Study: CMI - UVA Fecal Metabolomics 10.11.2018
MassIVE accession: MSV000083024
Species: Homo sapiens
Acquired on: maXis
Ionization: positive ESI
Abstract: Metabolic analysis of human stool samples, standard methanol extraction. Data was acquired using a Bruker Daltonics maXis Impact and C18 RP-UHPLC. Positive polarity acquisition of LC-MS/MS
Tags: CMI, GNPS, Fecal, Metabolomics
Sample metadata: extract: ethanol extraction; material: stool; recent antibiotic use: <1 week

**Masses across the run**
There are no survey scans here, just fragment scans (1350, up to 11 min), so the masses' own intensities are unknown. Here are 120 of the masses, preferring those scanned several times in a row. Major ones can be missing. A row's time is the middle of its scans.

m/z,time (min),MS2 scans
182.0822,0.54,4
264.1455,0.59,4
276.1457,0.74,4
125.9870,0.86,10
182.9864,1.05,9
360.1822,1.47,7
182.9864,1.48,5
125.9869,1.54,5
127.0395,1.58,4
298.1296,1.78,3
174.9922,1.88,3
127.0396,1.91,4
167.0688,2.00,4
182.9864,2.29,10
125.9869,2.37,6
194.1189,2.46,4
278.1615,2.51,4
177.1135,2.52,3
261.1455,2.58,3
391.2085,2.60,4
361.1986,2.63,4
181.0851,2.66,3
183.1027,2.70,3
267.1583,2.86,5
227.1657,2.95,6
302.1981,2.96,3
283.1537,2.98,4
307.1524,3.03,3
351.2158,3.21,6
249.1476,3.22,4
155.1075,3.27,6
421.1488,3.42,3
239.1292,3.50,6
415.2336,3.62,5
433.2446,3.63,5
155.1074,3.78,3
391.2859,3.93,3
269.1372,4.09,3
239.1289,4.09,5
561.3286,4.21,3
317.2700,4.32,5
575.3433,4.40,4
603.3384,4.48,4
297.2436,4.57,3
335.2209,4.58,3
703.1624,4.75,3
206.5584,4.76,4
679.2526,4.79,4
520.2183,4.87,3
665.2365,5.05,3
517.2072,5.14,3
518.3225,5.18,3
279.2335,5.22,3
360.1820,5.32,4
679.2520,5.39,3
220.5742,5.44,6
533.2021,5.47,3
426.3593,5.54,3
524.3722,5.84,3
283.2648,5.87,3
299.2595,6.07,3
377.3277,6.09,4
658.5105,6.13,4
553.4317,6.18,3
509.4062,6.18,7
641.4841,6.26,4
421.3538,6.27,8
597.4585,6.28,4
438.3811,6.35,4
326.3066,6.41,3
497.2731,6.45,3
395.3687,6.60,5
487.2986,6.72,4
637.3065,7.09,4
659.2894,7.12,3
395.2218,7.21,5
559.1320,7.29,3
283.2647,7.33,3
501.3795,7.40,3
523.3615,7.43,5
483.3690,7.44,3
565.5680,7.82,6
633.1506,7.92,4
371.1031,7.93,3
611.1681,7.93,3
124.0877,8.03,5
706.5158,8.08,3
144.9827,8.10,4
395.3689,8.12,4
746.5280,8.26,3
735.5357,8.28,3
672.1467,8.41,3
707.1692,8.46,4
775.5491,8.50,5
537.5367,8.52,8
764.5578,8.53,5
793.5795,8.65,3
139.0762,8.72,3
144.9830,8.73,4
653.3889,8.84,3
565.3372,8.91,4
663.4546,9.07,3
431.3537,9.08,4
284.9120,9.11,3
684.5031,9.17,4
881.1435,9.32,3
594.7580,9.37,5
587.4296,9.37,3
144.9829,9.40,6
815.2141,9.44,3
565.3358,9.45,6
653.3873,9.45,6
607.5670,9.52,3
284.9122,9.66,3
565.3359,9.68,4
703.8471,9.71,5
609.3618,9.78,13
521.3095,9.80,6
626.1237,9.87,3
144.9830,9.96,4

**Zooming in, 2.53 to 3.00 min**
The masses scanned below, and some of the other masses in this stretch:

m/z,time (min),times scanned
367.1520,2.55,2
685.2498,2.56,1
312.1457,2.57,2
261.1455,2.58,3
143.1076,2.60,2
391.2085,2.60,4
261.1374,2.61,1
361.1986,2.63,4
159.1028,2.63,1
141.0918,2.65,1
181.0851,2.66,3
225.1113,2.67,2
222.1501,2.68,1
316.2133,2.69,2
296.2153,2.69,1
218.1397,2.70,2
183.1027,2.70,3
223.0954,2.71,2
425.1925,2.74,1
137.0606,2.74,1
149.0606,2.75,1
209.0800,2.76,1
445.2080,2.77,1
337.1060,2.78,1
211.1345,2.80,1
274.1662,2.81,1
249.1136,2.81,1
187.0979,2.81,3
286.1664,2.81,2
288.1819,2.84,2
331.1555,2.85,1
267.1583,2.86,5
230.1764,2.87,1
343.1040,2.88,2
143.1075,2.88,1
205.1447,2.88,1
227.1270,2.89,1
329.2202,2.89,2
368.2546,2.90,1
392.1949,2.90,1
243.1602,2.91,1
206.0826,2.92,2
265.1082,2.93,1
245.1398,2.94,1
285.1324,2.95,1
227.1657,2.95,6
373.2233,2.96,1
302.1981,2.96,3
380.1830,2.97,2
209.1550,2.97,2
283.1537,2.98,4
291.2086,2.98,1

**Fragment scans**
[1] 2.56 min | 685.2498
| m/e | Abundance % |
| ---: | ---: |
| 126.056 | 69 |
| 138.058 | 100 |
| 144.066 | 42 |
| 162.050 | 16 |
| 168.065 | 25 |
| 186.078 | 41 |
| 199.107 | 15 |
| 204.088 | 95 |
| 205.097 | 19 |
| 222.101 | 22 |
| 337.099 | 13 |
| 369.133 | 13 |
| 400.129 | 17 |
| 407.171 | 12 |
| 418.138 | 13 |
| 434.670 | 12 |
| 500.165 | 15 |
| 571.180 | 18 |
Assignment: Low-mass fragments fit 144.066 C6H10NO3+.

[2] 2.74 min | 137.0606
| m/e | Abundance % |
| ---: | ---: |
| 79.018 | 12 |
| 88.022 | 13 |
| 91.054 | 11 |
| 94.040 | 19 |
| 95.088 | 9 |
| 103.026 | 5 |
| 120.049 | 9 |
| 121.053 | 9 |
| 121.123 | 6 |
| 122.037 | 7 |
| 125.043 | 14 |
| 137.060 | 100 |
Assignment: C8H9O2+; most likely C8H8O2 as [M+H]+. No structure assigned.

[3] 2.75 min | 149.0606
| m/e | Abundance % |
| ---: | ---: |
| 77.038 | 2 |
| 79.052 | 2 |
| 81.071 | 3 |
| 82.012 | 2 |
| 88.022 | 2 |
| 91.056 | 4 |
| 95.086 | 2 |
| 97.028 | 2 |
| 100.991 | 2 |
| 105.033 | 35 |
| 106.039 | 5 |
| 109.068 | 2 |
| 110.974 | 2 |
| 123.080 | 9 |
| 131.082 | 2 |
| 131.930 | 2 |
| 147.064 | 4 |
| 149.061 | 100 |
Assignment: C9H9O2+; most likely C9H8O2 as [M+H]+. No structure assigned.
Assigned peaks:
  149.061 precursor
  105.033 C7H5O+ (C2H4O lost)
  97.028 C5H5O2+ (C4H4 lost)
  91.056 C7H7+ (C2H2O2 lost)
  77.038 C6H5+ (C3H4O2 lost)
Chance of each structure for C9H8O2 [M+H]+:
  4,5-dimethylidene-3-prop-2-enylideneoxolan-2-one, C=CC=C1C(=C)C(=C)OC1=O (0.05)
  5-phenyl-3H-dioxole, C1=C(c2ccccc2)OOC1 (0.04)
  2,4-benzodioxepine, C1=c2ccccc2=COCO1 (0.04)
  Vinyl benzoate, C=COC(=O)c1ccccc1 (0.03)
  other (0.84)

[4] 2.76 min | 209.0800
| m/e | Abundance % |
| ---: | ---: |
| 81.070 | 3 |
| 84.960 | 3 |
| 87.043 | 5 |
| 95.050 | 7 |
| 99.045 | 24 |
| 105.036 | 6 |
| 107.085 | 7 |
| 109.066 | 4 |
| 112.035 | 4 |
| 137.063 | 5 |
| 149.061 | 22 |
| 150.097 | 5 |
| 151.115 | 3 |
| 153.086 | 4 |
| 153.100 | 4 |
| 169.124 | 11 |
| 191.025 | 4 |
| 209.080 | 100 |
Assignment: Ion formula probably C9H14NaO4+. This scan alone may not settle the call.
Assigned peaks:
  209.080 precursor
  149.061 C9H9O2+
  109.066 C7H9O+
  99.045 C5H7O2+
  95.050 C6H7O+
  81.070 C6H9+

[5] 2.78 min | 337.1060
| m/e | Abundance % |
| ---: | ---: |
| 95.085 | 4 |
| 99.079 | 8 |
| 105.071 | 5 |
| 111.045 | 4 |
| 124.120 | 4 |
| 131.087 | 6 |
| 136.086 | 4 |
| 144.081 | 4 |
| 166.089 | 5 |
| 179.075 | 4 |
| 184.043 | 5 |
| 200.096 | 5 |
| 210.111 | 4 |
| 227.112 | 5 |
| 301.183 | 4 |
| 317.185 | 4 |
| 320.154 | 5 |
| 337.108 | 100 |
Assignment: Ion formula probably C18H18NaO5+. This ion alone may not settle the call.

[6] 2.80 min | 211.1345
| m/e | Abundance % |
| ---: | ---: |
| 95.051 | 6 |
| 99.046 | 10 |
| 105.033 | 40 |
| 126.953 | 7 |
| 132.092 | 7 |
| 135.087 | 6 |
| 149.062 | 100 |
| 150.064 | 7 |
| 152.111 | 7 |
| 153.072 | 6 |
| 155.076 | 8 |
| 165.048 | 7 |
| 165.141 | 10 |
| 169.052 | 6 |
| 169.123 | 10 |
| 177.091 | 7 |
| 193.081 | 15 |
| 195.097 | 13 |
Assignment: Ion formula probably C12H19O3+. Much of the strong signal is not assigned to this ion.

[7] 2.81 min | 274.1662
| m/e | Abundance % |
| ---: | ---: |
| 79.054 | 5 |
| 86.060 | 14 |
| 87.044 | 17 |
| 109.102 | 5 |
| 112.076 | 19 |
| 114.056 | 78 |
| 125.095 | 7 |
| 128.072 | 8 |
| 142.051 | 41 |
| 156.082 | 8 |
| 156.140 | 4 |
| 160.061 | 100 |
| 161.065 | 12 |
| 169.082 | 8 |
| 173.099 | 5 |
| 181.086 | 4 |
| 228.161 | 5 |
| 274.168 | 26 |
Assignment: C13H24NO5+; most likely C13H23NO5 as [M+H]+. No structure assigned. Likely class: Carboxylic acids and derivatives.
Assigned peaks:
  274.168 precursor
  228.161 C12H22NO3+ (CH2O2 lost)
  181.086 C10H13O3+
  160.061 C6H10NO4+
  156.140 C9H18NO+
  156.082 C11H10N+
  142.051 C6H8NO3+
  128.072 C6H10NO2+
  114.056 C5H8NO2+
  112.076 C6H10NO+
  109.102 C8H13+
  87.044 C4H7O2+
  86.060 C4H8NO+
  79.054 C6H7+
Chance of each structure for C13H23NO5 [M+H]+:
  CCCCCC(=O)CC(NCCCC(=O)O)C(=O)O (in silico) (0.21)
  other (0.79)

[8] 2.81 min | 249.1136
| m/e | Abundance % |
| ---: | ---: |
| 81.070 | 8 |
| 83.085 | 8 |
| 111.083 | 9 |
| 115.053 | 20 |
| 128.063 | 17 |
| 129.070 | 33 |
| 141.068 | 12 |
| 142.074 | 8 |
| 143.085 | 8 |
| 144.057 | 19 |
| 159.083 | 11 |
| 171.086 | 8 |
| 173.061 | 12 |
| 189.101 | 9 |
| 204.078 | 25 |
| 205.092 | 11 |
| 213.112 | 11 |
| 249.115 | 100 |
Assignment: Ion formula probably C14H17O4+.
Assigned peaks:
  249.115 precursor
  173.061 C11H9O2+ (C3H8O2 lost)
  159.083 C11H11O+ (C3H6O3 lost)
  143.085 C11H11+
  129.070 C10H9+
  83.085 C6H11+
  81.070 C6H9+

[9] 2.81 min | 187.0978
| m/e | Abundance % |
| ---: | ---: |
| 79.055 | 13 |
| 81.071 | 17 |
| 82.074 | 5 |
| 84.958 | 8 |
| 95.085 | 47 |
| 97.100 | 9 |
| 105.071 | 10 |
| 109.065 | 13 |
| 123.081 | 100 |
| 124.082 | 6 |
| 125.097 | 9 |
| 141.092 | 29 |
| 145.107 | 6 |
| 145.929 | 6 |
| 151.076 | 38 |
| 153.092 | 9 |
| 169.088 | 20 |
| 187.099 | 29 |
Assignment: C9H15O4+; most likely C9H14O4 as [M+H]+. No structure assigned.
Assigned peaks:
  187.099 precursor
  169.088 C9H13O3+ (H2O lost)
  151.076 C9H11O2+ (2 H2O lost)
  141.092 C8H13O2+ (CH2O2 lost)
  125.097 C8H13O+ (CH2O3 lost)
  123.081 C8H11O+ (CH2O2 + H2O lost)
  109.065 C7H9O+ (C2H6O3 lost)
  105.071 C8H9+
  97.100 C7H13+ (C2H2O4 lost)
  95.085 C7H11+ (C2H4O4 lost)
  81.071 C6H9+
  79.055 C6H7+

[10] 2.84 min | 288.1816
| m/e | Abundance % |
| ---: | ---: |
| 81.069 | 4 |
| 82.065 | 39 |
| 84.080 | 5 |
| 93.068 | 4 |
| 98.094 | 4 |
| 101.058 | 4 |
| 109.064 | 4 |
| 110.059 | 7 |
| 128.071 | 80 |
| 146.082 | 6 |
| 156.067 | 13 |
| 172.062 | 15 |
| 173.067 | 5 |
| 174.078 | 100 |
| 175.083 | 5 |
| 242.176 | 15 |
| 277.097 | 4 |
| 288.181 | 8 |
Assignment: C14H26NO5+; most likely C14H25NO5 as [M+H]+. No structure assigned. Likely class: Carboxylic acids and derivatives.
Assigned peaks:
  288.181 precursor
  242.176 C13H24NO3+ (CH2O2 lost)
  174.078 C7H12NO4+
  172.062 C7H10NO4+
  156.067 C7H10NO3+
  146.082 C6H12NO3+
  128.071 C6H10NO2+
  110.059 C6H8NO+
  84.080 C5H10N+
  82.065 C5H8N+

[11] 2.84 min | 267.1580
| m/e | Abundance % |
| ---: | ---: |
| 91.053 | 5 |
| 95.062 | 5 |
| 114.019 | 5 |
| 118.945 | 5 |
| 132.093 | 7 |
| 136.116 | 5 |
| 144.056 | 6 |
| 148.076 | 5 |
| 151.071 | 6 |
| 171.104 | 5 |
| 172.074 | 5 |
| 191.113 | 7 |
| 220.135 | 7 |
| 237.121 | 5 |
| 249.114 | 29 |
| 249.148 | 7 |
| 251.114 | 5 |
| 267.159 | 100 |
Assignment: Ion formula probably C15H23O4+. This scan alone may not settle the call.

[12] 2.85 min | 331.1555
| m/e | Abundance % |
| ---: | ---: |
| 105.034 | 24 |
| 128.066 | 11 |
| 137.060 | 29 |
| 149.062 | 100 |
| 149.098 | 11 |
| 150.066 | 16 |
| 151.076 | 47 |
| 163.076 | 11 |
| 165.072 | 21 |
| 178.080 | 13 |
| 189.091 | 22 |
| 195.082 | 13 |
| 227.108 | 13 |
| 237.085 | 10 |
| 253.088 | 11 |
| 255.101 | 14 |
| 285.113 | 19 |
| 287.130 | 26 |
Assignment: C19H23O5+; most likely C19H22O5 as [M+H]+. No structure assigned.
Assigned peaks:
  287.130 C17H19O4+ (C2H4O lost)
  285.113 C17H17O4+ (C2H6O lost)
  255.101 C16H15O3+ (C3H8O2 lost)
  253.088 C16H13O3+
  227.108 C15H15O2+
  195.082 C14H11O+
  189.091 C12H13O2+
  165.072 C13H9+
  163.076 C10H11O2+
  151.076 C9H11O2+
  149.098 C10H13O+
  149.062 C9H9O2+
  137.060 C8H9O2+
  105.034 C7H5O+

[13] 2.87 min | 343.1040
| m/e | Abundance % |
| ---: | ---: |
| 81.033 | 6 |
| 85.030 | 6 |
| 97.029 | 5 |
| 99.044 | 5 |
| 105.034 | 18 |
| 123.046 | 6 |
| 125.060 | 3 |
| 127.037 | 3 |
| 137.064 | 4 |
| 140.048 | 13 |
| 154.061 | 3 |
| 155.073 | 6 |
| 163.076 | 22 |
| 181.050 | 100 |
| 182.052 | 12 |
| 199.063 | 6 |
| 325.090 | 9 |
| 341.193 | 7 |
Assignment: Tentatively COc1cc(C(=O)OCC2OC(O)C(O)C(O)C2O)cc(OC)c1O or a related isomer (C15H20O10, [M+H-H2O]+). Likely class: Tannins.
Assigned peaks:
  181.050 C9H9O4+
  163.076 C10H11O2+
  123.046 C7H7O2+
  105.034 C7H5O+
  99.044 C5H7O2+
  97.029 C5H5O2+
  85.030 C4H5O2+
  81.033 C5H5O+

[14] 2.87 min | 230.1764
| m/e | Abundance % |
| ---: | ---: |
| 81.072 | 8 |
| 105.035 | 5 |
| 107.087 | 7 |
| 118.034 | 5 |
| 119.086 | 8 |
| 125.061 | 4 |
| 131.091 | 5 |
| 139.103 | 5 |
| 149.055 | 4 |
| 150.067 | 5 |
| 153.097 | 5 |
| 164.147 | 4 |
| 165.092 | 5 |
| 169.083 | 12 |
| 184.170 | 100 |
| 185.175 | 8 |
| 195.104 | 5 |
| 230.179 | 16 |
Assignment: C12H24NO3+; most likely C12H23NO3 as [M+H]+. No structure assigned. Likely class: Carboxylic acids and derivatives.
Assigned peaks:
  184.170 C11H22NO+ (CH2O2 lost)
  125.061 C7H9O2+
  119.086 C9H11+
  107.087 C8H11+
  105.035 C7H5O+

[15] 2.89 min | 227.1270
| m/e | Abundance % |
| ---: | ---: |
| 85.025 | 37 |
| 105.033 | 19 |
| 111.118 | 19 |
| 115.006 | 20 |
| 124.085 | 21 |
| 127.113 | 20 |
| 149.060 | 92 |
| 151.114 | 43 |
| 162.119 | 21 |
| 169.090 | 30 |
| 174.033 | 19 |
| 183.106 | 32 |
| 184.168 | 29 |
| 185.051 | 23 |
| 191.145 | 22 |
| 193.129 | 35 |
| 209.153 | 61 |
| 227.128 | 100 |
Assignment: Low-mass fragments fit 111.118 C8H15+.

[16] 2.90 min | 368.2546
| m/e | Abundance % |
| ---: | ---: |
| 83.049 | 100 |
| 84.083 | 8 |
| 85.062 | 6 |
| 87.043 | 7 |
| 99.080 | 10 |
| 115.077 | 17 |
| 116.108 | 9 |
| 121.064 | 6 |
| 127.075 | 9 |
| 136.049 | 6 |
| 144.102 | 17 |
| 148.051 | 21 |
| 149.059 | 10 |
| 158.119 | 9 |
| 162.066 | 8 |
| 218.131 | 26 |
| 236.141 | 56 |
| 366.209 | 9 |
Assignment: Low-mass fragments fit 87.043 C4H7O2+, 84.083 C5H10N+.

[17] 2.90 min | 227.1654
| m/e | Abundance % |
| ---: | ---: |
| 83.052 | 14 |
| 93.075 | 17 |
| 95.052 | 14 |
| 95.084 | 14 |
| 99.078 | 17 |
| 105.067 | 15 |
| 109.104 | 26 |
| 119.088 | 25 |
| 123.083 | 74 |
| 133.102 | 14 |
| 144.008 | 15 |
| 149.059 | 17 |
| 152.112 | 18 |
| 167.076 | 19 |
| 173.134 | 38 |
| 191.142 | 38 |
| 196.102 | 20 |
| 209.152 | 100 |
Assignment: Ion formula probably C13H23O3+. Much of the strong signal is not assigned to this ion.

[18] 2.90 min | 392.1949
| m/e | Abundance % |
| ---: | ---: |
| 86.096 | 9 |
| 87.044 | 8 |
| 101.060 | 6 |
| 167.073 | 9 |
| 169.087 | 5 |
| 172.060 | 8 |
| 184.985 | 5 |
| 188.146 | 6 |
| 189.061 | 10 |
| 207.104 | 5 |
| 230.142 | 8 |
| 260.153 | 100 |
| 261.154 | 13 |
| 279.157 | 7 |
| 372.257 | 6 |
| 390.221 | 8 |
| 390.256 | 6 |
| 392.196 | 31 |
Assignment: C18H26N5O5+; most likely C18H25N5O5 as [M+H]+. No structure assigned. Likely class: Purine nucleosides. This scan alone may not settle the call.
Assigned peaks:
  392.196 precursor
  260.153 C13H18N5O+
  207.104 C12H15O3+
  189.061 C5H9N4O4+
  188.146 C13H18N+
  169.087 C9H13O3+
  101.060 C5H9O2+
  87.044 C4H7O2+
  86.096 C5H12N+
Chance of each structure for C18H25N5O5 [M+H]+:
  CCCCCC(O)c1cnc2c3ncn(C4OC(CO)C(O)C4O)c3ncn12 (in silico) (0.17)
  CCCCCC(O)C#Cc1nc(N)c2ncn(C3OC(CO)C(O)C3O)c2n1 (0.10)
  other (0.73)

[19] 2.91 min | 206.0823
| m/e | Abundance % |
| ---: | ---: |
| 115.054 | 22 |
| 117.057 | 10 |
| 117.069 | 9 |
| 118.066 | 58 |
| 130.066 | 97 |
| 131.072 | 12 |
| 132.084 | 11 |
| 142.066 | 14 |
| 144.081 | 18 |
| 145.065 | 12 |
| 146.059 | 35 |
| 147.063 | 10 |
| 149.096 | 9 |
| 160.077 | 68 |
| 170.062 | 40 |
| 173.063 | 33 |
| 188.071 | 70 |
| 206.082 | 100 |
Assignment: C11H11NO3, [M+H]+: Indolelactic acid or an isomer (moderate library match). O=C(O)C(O)Cc1c[nH]c2ccccc12. Belongs to Organoheterocyclic compounds > Indoles and derivatives.
Assigned peaks:
  206.082 precursor
  188.071 C11H10NO2+ (H2O lost)
  170.062 C11H8NO+ (2 H2O lost)
  160.077 C10H10NO+ (CH2O2 lost)
  146.059 C9H8NO+ (C2H4O2 lost)
  144.081 C10H10N+ (CH2O3 lost)
  142.066 C10H8N+ (CH2O2 + H2O lost)
  130.066 C9H8N+ (C2H4O3 lost)
  118.066 C8H8N+ (C3H4O3 lost)
  115.054 C9H7+ (C2H5NO3 lost)

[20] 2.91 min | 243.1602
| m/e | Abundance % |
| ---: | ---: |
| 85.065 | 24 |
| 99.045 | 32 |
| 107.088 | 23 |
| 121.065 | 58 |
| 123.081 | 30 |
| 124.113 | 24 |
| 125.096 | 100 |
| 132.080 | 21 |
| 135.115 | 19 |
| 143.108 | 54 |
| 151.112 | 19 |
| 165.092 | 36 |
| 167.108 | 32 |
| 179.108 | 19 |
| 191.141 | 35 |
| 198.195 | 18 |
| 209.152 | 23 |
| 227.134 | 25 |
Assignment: Ion formula probably C13H23O4+.
Assigned peaks:
  179.108 C11H15O2+
  167.108 C10H15O2+ (C3H8O2 lost)
  165.092 C10H13O2+
  151.112 C10H15O+ (C3H8O3 lost)
  143.108 C8H15O2+
  125.096 C8H13O+
  123.081 C8H11O+
  121.065 C8H9O+
  99.045 C5H7O2+
  85.065 C5H9O+

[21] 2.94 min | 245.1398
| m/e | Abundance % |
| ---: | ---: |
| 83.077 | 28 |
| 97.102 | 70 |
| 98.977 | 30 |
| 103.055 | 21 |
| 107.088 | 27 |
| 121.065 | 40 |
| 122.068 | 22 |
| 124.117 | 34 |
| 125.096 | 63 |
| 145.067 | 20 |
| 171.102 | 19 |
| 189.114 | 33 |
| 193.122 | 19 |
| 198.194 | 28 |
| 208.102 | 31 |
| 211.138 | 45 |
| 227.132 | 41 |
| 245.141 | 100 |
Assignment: Low-mass fragments fit 97.102 C7H13+.

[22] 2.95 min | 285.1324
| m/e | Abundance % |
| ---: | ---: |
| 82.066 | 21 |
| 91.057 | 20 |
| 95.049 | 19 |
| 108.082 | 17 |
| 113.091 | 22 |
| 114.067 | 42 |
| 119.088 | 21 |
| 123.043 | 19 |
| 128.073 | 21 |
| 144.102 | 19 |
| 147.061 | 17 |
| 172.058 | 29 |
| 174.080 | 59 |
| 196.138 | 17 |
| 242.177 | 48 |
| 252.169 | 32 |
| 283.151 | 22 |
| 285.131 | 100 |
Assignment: Ion formula C12H22NaO6+; adduct and structure open. This ion alone may not settle the call. Much of the strong signal is not assigned to this ion.

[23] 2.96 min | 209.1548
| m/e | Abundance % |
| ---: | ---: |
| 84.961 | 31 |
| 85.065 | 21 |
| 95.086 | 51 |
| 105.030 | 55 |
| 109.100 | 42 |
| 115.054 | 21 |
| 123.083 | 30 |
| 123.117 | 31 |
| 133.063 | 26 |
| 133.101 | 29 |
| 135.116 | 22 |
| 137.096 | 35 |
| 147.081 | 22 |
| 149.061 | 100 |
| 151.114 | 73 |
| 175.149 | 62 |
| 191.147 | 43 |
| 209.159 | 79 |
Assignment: Low-mass fragments fit 95.086 C7H11+.

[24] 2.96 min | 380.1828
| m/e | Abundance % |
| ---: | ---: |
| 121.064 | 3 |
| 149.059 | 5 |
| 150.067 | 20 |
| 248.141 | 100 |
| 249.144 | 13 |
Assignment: Likely CCCCCC(=O)Cc1cnc2ccn(C3OC(CO)C(O)C3O)c(=O)n12 (C18H25N3O6, [M+H]+). Likely class: Pyrimidine nucleosides.
Assigned peaks:
  248.141 C13H18N3O2+ (*n1ccc2ncc(CC(=O)CCCCC)n2c1=O)
  150.067 C7H8N3O+
  149.059 C9H9O2+
Chance of each structure for C18H25N3O6 [M+H]+:
  CCCCCC(=O)Cc1cnc2ccn(C3OC(CO)C(O)C3O)c(=O)n12 (0.76)
  other (0.24)

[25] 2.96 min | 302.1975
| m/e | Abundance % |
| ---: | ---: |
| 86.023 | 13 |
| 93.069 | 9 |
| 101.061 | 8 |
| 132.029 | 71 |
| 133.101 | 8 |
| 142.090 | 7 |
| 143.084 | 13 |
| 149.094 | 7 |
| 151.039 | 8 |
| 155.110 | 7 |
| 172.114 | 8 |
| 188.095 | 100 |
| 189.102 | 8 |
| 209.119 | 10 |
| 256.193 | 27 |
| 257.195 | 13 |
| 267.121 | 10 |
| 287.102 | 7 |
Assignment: Ion formula C15H28NO5+; adduct and structure open. This scan alone may not settle the call.

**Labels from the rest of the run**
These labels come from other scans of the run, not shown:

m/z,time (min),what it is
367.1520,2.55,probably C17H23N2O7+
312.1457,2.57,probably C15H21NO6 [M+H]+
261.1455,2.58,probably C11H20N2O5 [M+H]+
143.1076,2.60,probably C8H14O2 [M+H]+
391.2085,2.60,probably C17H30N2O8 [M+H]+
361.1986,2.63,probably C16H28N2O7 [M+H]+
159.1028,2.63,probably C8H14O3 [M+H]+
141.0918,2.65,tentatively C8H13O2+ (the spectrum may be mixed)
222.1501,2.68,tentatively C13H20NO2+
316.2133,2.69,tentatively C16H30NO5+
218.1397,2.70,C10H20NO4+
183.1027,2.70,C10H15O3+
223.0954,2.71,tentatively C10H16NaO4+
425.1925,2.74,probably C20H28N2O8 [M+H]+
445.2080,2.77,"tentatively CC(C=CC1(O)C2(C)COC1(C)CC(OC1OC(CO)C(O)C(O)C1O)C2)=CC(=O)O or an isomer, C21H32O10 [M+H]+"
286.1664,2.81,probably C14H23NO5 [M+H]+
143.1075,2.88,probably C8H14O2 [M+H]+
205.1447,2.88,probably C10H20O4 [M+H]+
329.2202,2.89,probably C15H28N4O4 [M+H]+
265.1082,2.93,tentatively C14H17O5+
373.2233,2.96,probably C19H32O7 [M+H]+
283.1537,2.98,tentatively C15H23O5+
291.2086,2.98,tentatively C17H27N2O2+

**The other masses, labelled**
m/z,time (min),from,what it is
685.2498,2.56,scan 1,not assigned
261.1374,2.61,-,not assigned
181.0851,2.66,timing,probably [M+Na]+ of the molecule that gives 159.1028 (C8H14O3)
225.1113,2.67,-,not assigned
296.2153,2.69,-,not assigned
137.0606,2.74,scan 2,probably C8H8O2 [M+H]+
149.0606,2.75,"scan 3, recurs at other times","probably C9H8O2 [M+H]+ (perhaps background, or a peak's tail)"
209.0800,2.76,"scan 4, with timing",probably [M+Na]+ of the molecule that gives 187.0979 (C9H14O4)
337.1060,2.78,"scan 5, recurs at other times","tentatively C18H18NaO5+ (perhaps background, or a peak's tail)"
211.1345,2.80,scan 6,tentatively C12H19O3+ (the spectrum may be mixed)
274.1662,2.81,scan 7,probably C13H23NO5 [M+H]+
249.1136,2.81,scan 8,tentatively C14H17O4+
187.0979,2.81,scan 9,probably C9H14O4 [M+H]+
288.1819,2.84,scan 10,probably C14H25NO5 [M+H]+
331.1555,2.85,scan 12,probably C19H22O5 [M+H]+
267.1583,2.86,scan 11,tentatively C15H23O4+
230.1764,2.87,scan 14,probably C12H23NO3 [M+H]+
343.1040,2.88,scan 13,"tentatively COc1cc(C(=O)OCC2OC(O)C(O)C(O)C2O)cc(OC)c1O or an isomer, C15H20O10 [M+H-H2O]+"
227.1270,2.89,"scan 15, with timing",probably [M+Na]+ of the molecule that gives 205.1447 (C10H20O4)
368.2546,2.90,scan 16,not assigned
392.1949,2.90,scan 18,probably C18H25N5O5 [M+H]+
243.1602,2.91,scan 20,tentatively C13H23O4+
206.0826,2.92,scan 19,"tentatively Indolelactic acid or an isomer, C11H11NO3 [M+H]+"
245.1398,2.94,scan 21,not assigned
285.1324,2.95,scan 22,probably C12H22NaO6+ (the spectrum may be mixed)
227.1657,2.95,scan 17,tentatively C13H23O3+ (the spectrum may be mixed)
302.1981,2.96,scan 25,probably C15H28NO5+
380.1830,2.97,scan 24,"likely CCCCCC(=O)Cc1cnc2ccn(C3OC(CO)C(O)C3O)c(=O)n12, C18H25N3O6 [M+H]+"
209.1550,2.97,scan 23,not assigned

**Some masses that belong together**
- At 2.63 min, 2 masses probably come from one molecule, C8H14O3: 159.1028 [M+H]+ and 181.0851 [M+Na]+.
- At 2.81 min, 2 masses probably come from one molecule, C9H14O4: 187.0979 [M+H]+ and 209.0800 [M+Na]+.
- At 2.88 min, 2 masses probably come from one molecule, C10H20O4: 205.1447 [M+H]+ and 227.1270 [M+Na]+.